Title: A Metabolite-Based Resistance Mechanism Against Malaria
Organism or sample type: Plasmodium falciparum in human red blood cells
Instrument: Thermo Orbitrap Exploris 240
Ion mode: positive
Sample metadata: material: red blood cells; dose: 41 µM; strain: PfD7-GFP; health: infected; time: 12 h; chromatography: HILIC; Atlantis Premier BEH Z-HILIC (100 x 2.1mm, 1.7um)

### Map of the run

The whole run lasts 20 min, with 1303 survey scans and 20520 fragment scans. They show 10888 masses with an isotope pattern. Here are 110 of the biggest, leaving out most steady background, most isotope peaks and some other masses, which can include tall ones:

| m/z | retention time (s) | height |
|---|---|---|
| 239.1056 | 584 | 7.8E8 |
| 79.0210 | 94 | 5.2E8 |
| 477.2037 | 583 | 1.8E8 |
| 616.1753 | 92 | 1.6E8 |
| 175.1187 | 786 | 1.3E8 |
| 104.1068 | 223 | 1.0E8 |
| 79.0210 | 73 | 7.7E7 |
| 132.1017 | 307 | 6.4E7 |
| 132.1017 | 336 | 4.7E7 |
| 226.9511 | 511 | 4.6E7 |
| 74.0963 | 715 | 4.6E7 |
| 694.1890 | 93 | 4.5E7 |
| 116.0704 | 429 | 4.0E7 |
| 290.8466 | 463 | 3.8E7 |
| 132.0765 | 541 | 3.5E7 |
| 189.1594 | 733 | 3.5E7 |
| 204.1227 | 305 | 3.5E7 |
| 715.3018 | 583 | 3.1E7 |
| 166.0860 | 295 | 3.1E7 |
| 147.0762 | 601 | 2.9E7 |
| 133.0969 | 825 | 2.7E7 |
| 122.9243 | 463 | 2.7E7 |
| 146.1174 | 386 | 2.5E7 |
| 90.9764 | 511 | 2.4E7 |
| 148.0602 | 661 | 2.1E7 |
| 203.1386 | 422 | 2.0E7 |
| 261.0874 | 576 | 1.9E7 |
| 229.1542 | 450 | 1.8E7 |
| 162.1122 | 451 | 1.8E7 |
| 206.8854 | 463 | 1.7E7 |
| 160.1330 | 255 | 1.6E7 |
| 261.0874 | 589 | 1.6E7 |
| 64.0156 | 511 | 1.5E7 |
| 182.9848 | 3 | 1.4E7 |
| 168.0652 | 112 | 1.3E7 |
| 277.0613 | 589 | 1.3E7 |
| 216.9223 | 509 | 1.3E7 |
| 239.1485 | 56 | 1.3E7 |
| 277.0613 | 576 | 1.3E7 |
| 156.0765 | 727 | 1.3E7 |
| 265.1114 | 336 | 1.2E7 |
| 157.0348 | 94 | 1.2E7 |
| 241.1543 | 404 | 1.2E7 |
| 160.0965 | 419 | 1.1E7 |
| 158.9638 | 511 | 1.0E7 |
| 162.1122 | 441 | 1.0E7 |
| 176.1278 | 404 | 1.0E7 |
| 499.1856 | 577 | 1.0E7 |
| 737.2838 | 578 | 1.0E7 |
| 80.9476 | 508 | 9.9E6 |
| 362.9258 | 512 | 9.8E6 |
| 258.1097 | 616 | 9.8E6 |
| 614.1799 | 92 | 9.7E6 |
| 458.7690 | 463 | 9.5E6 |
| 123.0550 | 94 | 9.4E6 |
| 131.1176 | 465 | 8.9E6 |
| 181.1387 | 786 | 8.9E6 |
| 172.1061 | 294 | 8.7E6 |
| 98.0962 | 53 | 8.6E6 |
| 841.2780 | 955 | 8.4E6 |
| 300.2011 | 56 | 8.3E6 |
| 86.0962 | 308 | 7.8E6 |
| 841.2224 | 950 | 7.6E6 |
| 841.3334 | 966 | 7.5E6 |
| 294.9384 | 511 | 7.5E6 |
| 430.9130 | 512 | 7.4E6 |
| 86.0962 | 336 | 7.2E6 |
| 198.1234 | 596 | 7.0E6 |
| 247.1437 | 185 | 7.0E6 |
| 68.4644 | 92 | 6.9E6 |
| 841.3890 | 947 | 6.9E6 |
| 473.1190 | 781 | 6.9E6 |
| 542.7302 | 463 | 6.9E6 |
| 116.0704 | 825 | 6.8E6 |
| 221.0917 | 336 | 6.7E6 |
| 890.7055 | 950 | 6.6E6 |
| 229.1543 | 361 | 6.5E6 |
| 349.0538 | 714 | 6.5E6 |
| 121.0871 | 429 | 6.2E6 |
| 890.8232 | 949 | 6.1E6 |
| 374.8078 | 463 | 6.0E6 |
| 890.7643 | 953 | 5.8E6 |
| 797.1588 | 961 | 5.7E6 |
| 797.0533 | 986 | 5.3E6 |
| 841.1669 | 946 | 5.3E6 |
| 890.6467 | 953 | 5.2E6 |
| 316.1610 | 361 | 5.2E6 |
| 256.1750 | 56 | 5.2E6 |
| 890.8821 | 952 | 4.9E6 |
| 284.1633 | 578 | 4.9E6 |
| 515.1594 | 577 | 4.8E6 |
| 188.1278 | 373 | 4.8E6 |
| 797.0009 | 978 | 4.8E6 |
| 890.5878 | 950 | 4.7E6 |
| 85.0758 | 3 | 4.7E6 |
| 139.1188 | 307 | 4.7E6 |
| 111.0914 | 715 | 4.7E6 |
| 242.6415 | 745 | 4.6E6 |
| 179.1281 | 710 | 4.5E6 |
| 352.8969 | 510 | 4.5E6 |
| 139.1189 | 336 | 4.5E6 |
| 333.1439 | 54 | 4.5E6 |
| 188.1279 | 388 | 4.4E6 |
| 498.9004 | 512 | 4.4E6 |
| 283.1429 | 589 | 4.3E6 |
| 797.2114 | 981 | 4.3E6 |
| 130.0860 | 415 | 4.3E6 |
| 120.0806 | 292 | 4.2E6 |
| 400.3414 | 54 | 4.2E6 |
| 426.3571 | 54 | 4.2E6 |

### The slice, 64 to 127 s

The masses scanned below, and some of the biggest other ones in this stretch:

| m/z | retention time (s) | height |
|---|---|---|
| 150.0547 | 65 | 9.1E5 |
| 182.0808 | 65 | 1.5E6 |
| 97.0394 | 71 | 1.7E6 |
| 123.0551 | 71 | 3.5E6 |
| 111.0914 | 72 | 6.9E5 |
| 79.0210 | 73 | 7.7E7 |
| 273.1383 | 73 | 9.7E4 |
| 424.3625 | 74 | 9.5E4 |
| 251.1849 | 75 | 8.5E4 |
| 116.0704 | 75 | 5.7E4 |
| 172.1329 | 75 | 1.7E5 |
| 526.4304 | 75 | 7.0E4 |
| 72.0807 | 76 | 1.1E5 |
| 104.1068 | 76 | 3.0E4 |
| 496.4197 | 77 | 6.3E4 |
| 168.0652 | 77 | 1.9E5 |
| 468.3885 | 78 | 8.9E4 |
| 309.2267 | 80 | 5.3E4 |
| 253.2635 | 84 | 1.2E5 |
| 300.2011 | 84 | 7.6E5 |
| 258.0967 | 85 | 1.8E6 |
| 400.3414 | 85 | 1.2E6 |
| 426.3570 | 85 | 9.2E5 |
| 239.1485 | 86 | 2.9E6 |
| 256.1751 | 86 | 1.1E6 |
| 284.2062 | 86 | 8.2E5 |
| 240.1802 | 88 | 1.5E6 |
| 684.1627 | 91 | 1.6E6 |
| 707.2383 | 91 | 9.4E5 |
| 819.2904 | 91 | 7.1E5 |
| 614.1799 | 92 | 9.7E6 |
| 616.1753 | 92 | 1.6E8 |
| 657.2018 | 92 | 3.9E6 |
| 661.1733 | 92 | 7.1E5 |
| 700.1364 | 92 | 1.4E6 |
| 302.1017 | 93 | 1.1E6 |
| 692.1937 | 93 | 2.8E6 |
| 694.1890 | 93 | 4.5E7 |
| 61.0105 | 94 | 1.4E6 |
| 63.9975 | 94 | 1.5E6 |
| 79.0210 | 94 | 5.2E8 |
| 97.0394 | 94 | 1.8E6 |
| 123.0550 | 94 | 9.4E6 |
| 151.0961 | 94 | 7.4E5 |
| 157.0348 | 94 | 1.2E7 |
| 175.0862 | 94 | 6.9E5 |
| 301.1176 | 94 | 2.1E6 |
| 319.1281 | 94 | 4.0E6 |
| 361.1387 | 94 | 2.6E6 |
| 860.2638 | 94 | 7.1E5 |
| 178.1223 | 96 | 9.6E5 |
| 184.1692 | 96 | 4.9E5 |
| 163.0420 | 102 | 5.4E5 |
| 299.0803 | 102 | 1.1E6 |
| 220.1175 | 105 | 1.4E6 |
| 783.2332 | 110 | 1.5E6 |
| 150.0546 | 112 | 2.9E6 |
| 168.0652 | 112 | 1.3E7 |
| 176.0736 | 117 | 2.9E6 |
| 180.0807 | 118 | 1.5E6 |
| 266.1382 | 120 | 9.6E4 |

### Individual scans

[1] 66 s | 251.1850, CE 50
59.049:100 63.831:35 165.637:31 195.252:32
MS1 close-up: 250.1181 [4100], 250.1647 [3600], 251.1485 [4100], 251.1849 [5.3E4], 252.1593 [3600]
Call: Ion formula C12H27O5+; adduct and structure open. A better scan would help confirm this.
Candidates for C12H26O5 [M+H]+, with the chance of each:
Tetrapropylene glycol, CC(O)COC(C)COC(C)COC(C)CO: 30%
CC(O)COC(C)COCC(C)OCC(C)O: 3%
not listed: 67%
Annotated peaks:
59.049: C3H7O+

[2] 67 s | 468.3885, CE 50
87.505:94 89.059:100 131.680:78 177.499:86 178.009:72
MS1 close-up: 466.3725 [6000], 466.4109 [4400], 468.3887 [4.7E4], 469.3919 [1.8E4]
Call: Best ion formula, uncertain: C24H54NO7+. A better scan would help confirm this. Some main peaks are unassigned, so the spectrum may be mixed.

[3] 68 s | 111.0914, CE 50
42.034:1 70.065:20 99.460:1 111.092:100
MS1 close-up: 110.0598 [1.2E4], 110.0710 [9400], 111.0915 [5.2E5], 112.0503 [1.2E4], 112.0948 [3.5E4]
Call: Ion formula C6H11N2+; adduct and structure open. A better scan would help confirm this.
Annotated peaks:
42.034: C2H4N+ (loss of C4H7N)
70.065: C4H8N+ (loss of C2H3N)
111.092: C6H11N2+ precursor

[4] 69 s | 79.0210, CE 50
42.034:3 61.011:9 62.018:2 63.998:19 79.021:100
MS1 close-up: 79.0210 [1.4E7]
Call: [M+H]+ of C2H6OS, probably Dimethyl sulfoxide, C[S+](C)[O-].
Candidates for C2H6OS [M+H]+, with the chance of each:
Dimethyl sulfoxide, C[S+](C)[O-]: 77%
not listed: 23%
Annotated peaks:
61.011: C2H5S+ (loss of H2O)
79.021: C2H7OS+ precursor

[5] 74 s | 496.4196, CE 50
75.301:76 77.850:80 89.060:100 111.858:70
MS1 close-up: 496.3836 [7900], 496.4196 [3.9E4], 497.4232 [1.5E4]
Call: Best ion formula, uncertain: C26H58NO7+. A better scan would help confirm this. Some main peaks are unassigned, so the spectrum may be mixed.

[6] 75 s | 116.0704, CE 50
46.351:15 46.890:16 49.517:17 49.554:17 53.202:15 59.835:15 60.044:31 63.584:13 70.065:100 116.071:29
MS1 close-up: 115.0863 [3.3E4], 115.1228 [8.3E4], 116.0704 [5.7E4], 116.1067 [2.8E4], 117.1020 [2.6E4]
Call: [M+H]+ of C5H9NO2, probably Proline, O=C(O)C1CCCN1. Class: Carboxylic acids and derivatives.
Candidates for C5H9NO2 [M+H]+, with the chance of each:
Proline, O=C(O)C1CCCN1: 90%
not listed: 10%
Annotated peaks:
60.044: C2H6NO+ (loss of C3H4O)
70.065: C4H8N+ pyrrolinium (proline/pyrrolidine immonium)
116.071: C5H10NO2+ precursor

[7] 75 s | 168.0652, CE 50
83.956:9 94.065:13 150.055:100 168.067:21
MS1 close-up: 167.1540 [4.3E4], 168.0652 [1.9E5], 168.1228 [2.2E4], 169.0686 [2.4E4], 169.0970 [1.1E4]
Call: C8H10NO3+; most likely C8H9NO3 as [M+H]+. No structure assigned.
Candidates for C8H9NO3 [M+H]+, with the chance of each:
Pyridoxal, Cc1ncc(CO)c(C=O)c1O: 8%
7a-hydroxy-4,5-dihydro-3aH-isoindole-1,3-dione, O=C1NC(=O)C2(O)C=CCCC12: 4%
5-cyclopropyl-2-oxo-1,3-dihydropyrrole-4-carboxylic acid, O=C1CC(C(=O)O)=C(C2CC2)N1: 3%
not listed: 85%
Annotated peaks:
94.065: C6H8N+ (loss of C2H2O3)
150.055: C8H8NO2+ (loss of H2O)
168.067: C8H10NO3+ precursor

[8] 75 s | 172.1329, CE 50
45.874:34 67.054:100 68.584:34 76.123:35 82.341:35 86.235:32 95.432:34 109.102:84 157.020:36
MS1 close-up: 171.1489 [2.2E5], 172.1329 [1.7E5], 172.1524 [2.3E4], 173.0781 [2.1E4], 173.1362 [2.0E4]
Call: Ion formula C9H18NO2+; adduct and structure open. Some main peaks are unassigned, so the spectrum may be mixed.

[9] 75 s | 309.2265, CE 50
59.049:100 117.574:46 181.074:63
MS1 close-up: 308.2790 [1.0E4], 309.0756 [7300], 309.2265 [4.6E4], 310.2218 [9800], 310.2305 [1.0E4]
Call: Ion formula C15H33O6+; adduct and structure open. A better scan would help confirm this. Some main peaks are unassigned, so the spectrum may be mixed.

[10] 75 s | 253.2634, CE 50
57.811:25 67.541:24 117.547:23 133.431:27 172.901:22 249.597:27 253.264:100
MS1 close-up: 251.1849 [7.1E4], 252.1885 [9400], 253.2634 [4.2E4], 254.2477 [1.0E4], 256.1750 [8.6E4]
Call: Best ion formula, uncertain: C16H33N2+. A better scan would help confirm this. Some main peaks are unassigned, so the spectrum may be mixed.

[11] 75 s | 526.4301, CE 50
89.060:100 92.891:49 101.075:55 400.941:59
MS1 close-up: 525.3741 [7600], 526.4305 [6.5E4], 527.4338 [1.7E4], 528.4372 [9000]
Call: Best ion formula, uncertain: C27H60NO8+. A better scan would help confirm this. Some main peaks are unassigned, so the spectrum may be mixed.

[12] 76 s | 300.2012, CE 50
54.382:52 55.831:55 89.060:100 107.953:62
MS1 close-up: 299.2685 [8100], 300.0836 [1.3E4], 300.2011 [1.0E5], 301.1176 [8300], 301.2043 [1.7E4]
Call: Ion formula C12H30NO7+; adduct and structure open. A better scan would help confirm this. Some main peaks are unassigned, so the spectrum may be mixed.

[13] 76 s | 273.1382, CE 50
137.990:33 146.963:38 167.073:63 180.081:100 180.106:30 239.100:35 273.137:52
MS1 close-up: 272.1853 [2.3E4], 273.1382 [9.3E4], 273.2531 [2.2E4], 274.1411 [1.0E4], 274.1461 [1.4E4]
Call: Ion formula C19H17N2+; adduct and structure open. A better scan would help confirm this.
Annotated peaks:
167.073: C12H9N+•
180.081: C13H10N+ (loss of C6H7N)
273.137: C19H17N2+ precursor

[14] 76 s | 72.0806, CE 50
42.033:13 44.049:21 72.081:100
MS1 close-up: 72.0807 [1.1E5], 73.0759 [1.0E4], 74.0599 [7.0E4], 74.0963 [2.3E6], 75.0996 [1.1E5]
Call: Ion formula C4H10N+; adduct and structure open. Possibly formed in the source.
Annotated peaks:
44.049: C2H6N+ (loss of C2H4)
72.081: C4H10N+ precursor

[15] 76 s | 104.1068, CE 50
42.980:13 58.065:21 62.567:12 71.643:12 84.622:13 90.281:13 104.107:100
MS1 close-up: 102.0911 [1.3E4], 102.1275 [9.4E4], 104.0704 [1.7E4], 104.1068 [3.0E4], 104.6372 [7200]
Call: Ion formula C5H14NO+; adduct and structure open. A better scan would help confirm this.

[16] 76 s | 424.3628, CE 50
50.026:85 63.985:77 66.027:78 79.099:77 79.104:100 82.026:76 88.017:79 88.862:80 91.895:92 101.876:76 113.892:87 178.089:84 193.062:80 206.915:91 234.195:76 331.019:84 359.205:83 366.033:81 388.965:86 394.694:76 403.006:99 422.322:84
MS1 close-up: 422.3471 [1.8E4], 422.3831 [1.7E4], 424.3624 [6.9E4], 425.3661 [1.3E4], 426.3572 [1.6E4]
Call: Best ion formula, uncertain: C22H50NO6+. A better scan would help confirm this. Some main peaks are unassigned, so the spectrum may be mixed.

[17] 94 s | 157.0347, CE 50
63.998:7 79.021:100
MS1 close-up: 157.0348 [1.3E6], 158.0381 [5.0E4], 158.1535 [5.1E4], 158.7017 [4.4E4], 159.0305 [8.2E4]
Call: Ion formula C4H13O2S2+; adduct and structure open.
Annotated peaks:
79.021: C2H7OS+ (loss of C2H6OS)

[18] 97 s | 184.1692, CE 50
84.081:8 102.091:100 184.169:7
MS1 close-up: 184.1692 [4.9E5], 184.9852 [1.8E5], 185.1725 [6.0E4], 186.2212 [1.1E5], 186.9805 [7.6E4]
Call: Ion formula C11H22NO+; adduct and structure open.
Annotated peaks:
84.081: C5H10N+
102.091: C5H12NO+ (loss of C6H10)
184.169: C11H22NO+ precursor

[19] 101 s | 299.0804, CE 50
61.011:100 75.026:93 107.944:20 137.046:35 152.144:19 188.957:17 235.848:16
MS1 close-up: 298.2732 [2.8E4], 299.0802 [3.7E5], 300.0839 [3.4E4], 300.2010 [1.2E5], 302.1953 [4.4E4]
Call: Ion formula C11H15N4O4S+; adduct and structure open.
Annotated peaks:
61.011: C2H5S+
75.026: C3H7S+
137.046: C5H5N4O+

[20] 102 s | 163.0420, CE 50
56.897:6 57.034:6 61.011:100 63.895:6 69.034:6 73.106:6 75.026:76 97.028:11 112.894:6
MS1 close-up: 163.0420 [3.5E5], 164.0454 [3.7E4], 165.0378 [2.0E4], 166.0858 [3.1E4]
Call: Ion formula C6H11O3S+; adduct and structure open.
Annotated peaks:
57.034: C3H5O+
61.011: C2H5S+
69.034: C4H5O+ (loss of C2H6O2S)
75.026: C3H7S+ (loss of C3H4O3)
97.028: C5H5O2+

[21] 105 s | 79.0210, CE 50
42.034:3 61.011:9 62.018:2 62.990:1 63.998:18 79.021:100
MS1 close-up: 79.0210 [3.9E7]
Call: [M+H]+ of C2H6OS, probably Dimethyl sulfoxide, C[S+](C)[O-].
Candidates for C2H6OS [M+H]+, with the chance of each:
Dimethyl sulfoxide, C[S+](C)[O-]: 89%
not listed: 11%
Annotated peaks:
61.011: C2H5S+ (loss of H2O)
62.990: CH3OS+ (loss of CH4)
79.021: C2H7OS+ precursor

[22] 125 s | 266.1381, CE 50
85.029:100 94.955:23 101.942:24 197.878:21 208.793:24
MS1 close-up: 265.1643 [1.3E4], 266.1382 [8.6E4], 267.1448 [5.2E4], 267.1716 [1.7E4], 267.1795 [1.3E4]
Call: Ion formula C14H20NO4+; adduct and structure open.
Annotated peaks:
85.029: C4H5O2+

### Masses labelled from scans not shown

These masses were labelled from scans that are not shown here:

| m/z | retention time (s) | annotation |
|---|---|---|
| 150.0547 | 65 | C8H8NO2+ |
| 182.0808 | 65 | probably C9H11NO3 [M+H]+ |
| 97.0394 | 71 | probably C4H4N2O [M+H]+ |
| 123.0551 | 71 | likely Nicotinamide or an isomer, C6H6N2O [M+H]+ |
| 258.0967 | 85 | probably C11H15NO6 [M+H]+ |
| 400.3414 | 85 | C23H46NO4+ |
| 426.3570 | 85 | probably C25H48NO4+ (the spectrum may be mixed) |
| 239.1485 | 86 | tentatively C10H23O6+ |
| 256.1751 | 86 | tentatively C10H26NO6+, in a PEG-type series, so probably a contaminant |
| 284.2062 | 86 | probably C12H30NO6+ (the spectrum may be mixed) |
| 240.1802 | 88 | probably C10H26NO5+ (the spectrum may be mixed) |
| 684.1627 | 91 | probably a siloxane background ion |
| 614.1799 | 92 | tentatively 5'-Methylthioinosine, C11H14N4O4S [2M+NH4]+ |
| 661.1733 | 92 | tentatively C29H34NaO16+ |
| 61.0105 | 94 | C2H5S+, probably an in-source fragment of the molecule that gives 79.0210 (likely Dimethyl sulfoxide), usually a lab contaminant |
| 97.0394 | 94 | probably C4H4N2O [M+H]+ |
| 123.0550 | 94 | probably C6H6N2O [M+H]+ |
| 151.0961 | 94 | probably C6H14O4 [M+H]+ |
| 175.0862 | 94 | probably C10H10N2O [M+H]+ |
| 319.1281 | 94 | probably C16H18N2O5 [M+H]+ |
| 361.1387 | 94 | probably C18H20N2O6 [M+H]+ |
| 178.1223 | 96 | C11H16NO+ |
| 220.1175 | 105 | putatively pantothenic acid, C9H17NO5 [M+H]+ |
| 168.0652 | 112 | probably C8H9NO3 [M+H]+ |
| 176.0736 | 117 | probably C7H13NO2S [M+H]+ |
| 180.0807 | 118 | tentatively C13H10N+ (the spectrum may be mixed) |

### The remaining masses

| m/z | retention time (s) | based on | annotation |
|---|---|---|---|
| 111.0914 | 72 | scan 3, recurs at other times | probably C6H11N2+ (perhaps background, or a peak's tail) |
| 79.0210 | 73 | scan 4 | likely Dimethyl sulfoxide, C2H6OS [M+H]+, usually a lab contaminant |
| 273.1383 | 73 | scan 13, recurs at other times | probably C19H17N2+ (perhaps background, or a peak's tail) |
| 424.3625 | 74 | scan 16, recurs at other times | tentatively C22H50NO6+ (the spectrum may be mixed) (perhaps background, or a peak's tail) |
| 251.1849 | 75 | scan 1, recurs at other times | probably C12H27O5+ (perhaps background, or a peak's tail) |
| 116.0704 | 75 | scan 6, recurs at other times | likely Proline, C5H9NO2 [M+H]+ (perhaps background, or a peak's tail) |
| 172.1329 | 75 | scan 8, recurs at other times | probably C9H18NO2+ (the spectrum may be mixed) (perhaps background, or a peak's tail) |
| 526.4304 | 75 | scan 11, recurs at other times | tentatively C27H60NO8+ (the spectrum may be mixed) (perhaps background, or a peak's tail) |
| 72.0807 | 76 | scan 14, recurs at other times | probably C4H10N+ (perhaps background, or a peak's tail) |
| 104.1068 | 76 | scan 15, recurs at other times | probably C5H14NO+ (perhaps background, or a peak's tail) |
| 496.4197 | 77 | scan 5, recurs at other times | tentatively C26H58NO7+ (the spectrum may be mixed) (perhaps background, or a peak's tail) |
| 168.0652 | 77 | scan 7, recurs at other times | probably C8H9NO3 [M+H]+ (perhaps background, or a peak's tail) |
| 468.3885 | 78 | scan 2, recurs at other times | tentatively C24H54NO7+ (the spectrum may be mixed) (perhaps background, or a peak's tail) |
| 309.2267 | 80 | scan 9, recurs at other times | probably C15H33O6+ (the spectrum may be mixed) (perhaps background, or a peak's tail) |
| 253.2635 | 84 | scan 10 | tentatively C16H33N2+ (the spectrum may be mixed) |
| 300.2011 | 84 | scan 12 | probably C12H30NO7+ (the spectrum may be mixed), in a PEG-type series, so probably a contaminant |
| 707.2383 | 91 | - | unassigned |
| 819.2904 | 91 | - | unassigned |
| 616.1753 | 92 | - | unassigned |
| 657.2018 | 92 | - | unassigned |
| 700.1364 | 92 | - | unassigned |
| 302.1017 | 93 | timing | probably [M+H-NH3]+ of the molecule that gives 319.1281 (C16H18N2O5) |
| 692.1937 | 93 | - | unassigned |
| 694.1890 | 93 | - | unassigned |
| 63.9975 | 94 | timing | probably an in-source fragment of the molecule that gives 79.0210 (likely Dimethyl sulfoxide), usually a lab contaminant |
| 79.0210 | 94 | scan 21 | likely Dimethyl sulfoxide, C2H6OS [M+H]+, usually a lab contaminant |
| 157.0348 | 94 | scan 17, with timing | probably [2M+H]+ of the molecule that gives 79.0210 (likely Dimethyl sulfoxide), usually a lab contaminant |
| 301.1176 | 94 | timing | probably [M+H-H2O]+ of the molecule that gives 319.1281 (C16H18N2O5) |
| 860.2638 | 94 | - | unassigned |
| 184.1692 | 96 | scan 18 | C11H22NO+ |
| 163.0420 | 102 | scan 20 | C6H11O3S+ |
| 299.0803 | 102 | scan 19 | C11H15N4O4S+ |
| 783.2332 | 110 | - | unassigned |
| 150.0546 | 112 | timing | probably [M+H-H2O]+ of the molecule that gives 168.0652 (C8H9NO3) |
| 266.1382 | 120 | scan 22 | C14H20NO4+ |

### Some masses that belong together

- At 94 s, 4 masses probably come from one molecule, likely Dimethyl sulfoxide (C2H6OS), usually a lab contaminant: 79.0210 [M+H]+, 157.0348 [2M+H]+, 61.0105 fragment and 63.9975 fragment.
- At 94 s, 3 masses probably come from one molecule, C16H18N2O5: 319.1281 [M+H]+, 301.1176 [M+H-H2O]+ and 302.1017 [M+H-NH3]+.
- At 112 s, 2 masses probably come from one molecule, C8H9NO3: 168.0652 [M+H]+ and 150.0546 [M+H-H2O]+.